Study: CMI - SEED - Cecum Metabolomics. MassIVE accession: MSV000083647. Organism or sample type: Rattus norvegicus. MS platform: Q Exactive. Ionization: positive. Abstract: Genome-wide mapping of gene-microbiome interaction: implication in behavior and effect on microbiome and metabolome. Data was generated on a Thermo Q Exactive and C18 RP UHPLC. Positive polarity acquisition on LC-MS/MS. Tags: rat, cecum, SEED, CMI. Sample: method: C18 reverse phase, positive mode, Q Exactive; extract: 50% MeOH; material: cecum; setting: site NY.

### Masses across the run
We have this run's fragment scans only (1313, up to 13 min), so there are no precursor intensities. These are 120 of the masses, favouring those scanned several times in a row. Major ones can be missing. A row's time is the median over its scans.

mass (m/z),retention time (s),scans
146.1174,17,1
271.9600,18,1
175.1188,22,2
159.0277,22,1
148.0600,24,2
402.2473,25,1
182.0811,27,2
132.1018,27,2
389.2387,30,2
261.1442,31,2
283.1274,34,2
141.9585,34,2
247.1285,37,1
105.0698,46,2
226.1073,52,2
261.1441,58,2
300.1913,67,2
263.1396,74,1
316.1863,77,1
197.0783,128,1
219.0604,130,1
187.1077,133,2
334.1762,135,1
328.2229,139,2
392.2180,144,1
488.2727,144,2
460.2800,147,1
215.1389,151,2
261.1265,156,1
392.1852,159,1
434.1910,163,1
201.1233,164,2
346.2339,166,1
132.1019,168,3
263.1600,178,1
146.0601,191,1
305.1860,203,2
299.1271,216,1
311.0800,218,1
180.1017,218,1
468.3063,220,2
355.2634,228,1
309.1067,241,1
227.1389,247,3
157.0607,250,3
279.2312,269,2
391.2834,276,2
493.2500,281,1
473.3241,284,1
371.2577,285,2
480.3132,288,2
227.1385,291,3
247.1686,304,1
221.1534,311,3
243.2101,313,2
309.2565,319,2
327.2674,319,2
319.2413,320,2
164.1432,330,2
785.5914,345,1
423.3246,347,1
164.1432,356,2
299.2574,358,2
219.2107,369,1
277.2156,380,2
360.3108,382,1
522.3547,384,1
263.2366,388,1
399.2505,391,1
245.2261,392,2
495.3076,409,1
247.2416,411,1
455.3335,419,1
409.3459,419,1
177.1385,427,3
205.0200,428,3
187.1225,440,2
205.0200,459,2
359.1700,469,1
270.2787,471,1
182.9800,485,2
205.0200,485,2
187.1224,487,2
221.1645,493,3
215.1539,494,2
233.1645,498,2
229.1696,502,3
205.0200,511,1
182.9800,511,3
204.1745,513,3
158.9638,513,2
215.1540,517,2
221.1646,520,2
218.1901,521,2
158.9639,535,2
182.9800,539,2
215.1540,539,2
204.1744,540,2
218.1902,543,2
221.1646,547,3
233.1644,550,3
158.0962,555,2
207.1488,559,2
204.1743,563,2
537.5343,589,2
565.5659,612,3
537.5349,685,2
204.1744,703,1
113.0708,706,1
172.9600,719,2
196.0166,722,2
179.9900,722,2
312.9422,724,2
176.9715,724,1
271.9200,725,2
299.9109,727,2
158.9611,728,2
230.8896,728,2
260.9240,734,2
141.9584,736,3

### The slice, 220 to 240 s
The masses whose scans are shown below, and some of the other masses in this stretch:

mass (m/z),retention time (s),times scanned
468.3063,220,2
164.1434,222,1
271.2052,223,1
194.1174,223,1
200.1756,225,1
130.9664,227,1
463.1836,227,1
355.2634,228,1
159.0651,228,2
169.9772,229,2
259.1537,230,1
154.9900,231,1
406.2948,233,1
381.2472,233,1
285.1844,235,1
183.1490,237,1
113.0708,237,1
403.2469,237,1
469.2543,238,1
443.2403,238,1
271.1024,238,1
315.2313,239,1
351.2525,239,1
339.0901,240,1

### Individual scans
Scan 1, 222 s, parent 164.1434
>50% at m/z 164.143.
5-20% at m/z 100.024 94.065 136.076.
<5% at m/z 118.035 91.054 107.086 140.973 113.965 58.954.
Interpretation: Ion formula probably C11H18N+. A better scan would help confirm this.

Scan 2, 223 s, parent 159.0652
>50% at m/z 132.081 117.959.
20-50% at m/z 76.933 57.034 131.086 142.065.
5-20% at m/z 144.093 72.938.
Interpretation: Ion formula probably C7H11O4+. A better scan would help confirm this.

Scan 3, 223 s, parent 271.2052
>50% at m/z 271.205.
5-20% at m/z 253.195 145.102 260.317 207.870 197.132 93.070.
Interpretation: Composition C19H27O+; not identified further. Estimated probability 0.99.
Fragment ions: 93.070 = C7H9+; 197.132 = C15H17+ loss of C4H10O; 253.195 = C19H25+ loss of H2O; 271.205 = C19H27O+ (precursor)

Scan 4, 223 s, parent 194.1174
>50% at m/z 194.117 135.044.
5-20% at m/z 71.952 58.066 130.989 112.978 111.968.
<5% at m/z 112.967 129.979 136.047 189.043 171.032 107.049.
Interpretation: Likely formula C11H16NO2 ([M]+, ion C11H16NO2+). Estimated probability 0.81.
Fragment ions: 58.066 = C3H8N+; 135.044 = C8H7O2+ loss of C3H9N; 194.117 = C11H16NO2+ (precursor)
Structure candidates for C11H16NO2 [M]+, most likely first: (4-carboxyphenyl)methyl-trimethylazanium, C[N+](C)(C)Cc1ccc(C(=O)O)cc1: 48%; (3-carboxyphenyl)methyl-trimethylazanium, C[N+](C)(C)Cc1cccc(C(=O)O)c1: 3%; none of these: 49%

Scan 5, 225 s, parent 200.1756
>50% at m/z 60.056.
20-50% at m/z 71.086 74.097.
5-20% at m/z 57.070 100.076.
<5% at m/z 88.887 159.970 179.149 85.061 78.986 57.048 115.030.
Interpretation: Likely formula C10H21N3O ([M+H]+, ion C10H22N3O+). Estimated probability 0.99.
Fragment ions: 57.070 = C4H9+; 71.086 = C5H11+; 74.097 = C4H12N+; 100.076 = C5H10NO+
Structure candidates for C10H21N3O [M+H]+, most likely first: N-(diaminomethylidene)nonanamide, CCCCCCCCC(=O)N=C(N)N (in silico): 10%; none of these: 90%

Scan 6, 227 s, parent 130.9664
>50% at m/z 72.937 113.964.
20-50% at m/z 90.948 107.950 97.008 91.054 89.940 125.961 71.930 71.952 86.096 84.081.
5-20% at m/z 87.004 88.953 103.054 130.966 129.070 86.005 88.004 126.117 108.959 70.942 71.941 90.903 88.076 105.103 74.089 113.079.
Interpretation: Reads as iron adduct ion (FeC2H5NO2+). Estimated probability 0.97.

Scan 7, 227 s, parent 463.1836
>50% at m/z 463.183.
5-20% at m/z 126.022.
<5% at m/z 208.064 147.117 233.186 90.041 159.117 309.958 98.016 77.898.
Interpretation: [M+Na]+ of C24H28N2O6; best candidate, uncertain: Diferuloyl putrescine, COc1cc(C=CC(=O)NCCCCNC(=O)C=Cc2ccc(O)c(OC)c2)ccc1O. Estimated probability 0.52. Class: Cinnamic acids and derivatives. This ion alone may not settle the call.
Fragment ions: 147.117 = C11H15+; 159.117 = C12H15+; 208.064 = C13H8N2O+•; 463.183 = C24H28N2NaO6+ (precursor)

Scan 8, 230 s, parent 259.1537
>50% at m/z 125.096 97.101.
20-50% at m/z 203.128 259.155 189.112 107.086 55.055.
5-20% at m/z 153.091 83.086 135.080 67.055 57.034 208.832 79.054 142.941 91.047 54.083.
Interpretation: Likely formula C13H22O5 ([M+H]+, ion C13H23O5+). Estimated probability 0.86.
Fragment ions: 55.055 = C4H7+; 57.034 = C3H5O+; 67.055 = C5H7+; 79.054 = C6H7+; 83.086 = C6H11+; 97.101 = C7H13+; 107.086 = C8H11+; 125.096 = C8H13O+; 135.080 = C9H11O+; 153.091 = C9H13O2+; 189.112 = C9H17O4+ loss of C4H6O; 203.128 = C10H19O4+ loss of C3H4O; 259.155 = C13H23O5+ (precursor)
Structure candidates for C13H22O5 [M+H]+, most likely first: COC(=O)CCCCCCCC(=O)OCC1CO1 (in silico): 5%; 9-[(3-methyloxiran-2-yl)methoxy]-9-oxononanoic acid, CC1OC1COC(=O)CCCCCCCC(=O)O: 4%; 10-(oxiran-2-ylmethoxy)-10-oxodecanoic acid, O=C(O)CCCCCCCCC(=O)OCC1CO1: 3%; none of these: 88%

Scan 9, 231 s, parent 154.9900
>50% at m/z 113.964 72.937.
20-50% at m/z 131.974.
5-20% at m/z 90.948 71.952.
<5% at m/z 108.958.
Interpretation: Reads as inorganic or metal-containing ion. Estimated probability 0.80.

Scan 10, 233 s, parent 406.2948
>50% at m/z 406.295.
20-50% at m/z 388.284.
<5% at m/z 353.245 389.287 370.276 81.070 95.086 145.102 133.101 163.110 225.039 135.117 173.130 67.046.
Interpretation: Likely formula C24H39NO4 ([M+H]+, ion C24H40NO4+). Estimated probability 0.86.
Fragment ions: 81.070 = C6H9+; 95.086 = C7H11+; 133.101 = C10H13+; 135.117 = C10H15+; 145.102 = C11H13+; 388.284 = C24H38NO3+ loss of H2O; 406.295 = C24H40NO4+ (precursor)
Structure candidates for C24H39NO4 [M+H]+, most likely first: CC(CCC(=O)O)C1CCC2C3NC(=O)CC4CC(O)CCC4(C)C3CCC12C: 14%; CC(CCC(=O)O)C1CCC2C3C(=NO)CC4CC(O)CCC4(C)C3CCC12C: 10%; CC(CCC(=O)O)C1CCC2C3CCC4CC(O)CCC4(C)C3CC(=O)NC12C: 4%; none of these: 72%

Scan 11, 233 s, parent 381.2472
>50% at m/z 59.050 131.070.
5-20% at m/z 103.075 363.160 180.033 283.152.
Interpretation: Likely formula C18H36O8 ([M+H]+, ion C18H37O8+). Estimated probability 0.96. Class: Organooxygen compounds.
Fragment ions: 59.050 = C3H7O+; 103.075 = C5H11O2+; 131.070 = C6H11O3+
Structure candidates for C18H36O8 [M+H]+, most likely first: CC(O)COC(C)COC(C)COC(C)COC(C)COC(C)C(=O)O (in silico): 18%; CC(O)COC(C)COC(C)COC(C)C(=O)OC(C)COC(C)CO: 5%; CC(O)COC(C)COC(C)COC(C)COC(C)COCCC(=O)O: 3%; none of these: 74%

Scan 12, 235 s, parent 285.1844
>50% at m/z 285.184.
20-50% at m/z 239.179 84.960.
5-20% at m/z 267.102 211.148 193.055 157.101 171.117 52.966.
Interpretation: Ion formula probably C19H25O2+.

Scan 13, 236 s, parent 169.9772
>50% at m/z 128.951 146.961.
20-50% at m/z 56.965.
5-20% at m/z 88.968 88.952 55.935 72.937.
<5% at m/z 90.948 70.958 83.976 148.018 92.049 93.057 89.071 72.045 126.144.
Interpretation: Reads as inorganic or metal-containing ion. Estimated probability 0.80.

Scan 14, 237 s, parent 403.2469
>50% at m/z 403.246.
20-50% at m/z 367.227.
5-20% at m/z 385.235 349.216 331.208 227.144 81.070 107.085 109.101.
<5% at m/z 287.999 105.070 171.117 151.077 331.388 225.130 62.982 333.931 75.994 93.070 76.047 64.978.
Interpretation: Composition C24H35O5+; not identified further. Estimated probability 0.99.
Fragment ions: 81.070 = C6H9+; 93.070 = C7H9+; 105.070 = C8H9+; 107.085 = C8H11+; 109.101 = C8H13+; 171.117 = C13H15+; 349.216 = C24H29O2+ loss of 3 H2O; 367.227 = C24H31O3+ loss of 2 H2O; 403.246 = C24H35O5+ (precursor)

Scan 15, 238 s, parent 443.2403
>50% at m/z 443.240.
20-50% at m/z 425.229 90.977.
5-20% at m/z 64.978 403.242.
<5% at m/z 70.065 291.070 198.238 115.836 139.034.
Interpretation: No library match. No confident formula. Neutral losses: H2O to 425.229. By mass alone: 70.065 C4H8N+.

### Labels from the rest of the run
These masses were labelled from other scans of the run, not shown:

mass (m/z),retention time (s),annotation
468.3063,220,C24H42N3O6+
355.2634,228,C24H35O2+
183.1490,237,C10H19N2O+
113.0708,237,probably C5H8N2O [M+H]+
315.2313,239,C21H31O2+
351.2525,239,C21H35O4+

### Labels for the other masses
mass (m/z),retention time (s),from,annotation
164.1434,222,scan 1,tentatively C11H18N+
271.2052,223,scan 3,C19H27O+
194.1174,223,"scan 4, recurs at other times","probably C11H16NO2 [M]+ (perhaps background, or a peak's tail)"
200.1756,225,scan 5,probably C10H21N3O [M+H]+
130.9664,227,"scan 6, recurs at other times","probably an iron adduct ion (perhaps background, or a peak's tail)"
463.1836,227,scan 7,"tentatively Diferuloyl putrescine, C24H28N2O6 [M+Na]+"
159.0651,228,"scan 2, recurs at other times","tentatively C7H11O4+ (perhaps background, or a peak's tail)"
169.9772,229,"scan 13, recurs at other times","probably an inorganic or metal-containing ion (perhaps background, or a peak's tail)"
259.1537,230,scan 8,probably C13H22O5 [M+H]+
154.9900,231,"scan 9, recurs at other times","probably an inorganic or metal-containing ion (perhaps background, or a peak's tail)"
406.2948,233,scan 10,probably C24H39NO4 [M+H]+
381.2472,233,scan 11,probably C18H36O8 [M+H]+
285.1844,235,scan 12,tentatively C19H25O2+
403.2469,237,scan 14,C24H35O5+
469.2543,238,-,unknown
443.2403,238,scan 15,unknown
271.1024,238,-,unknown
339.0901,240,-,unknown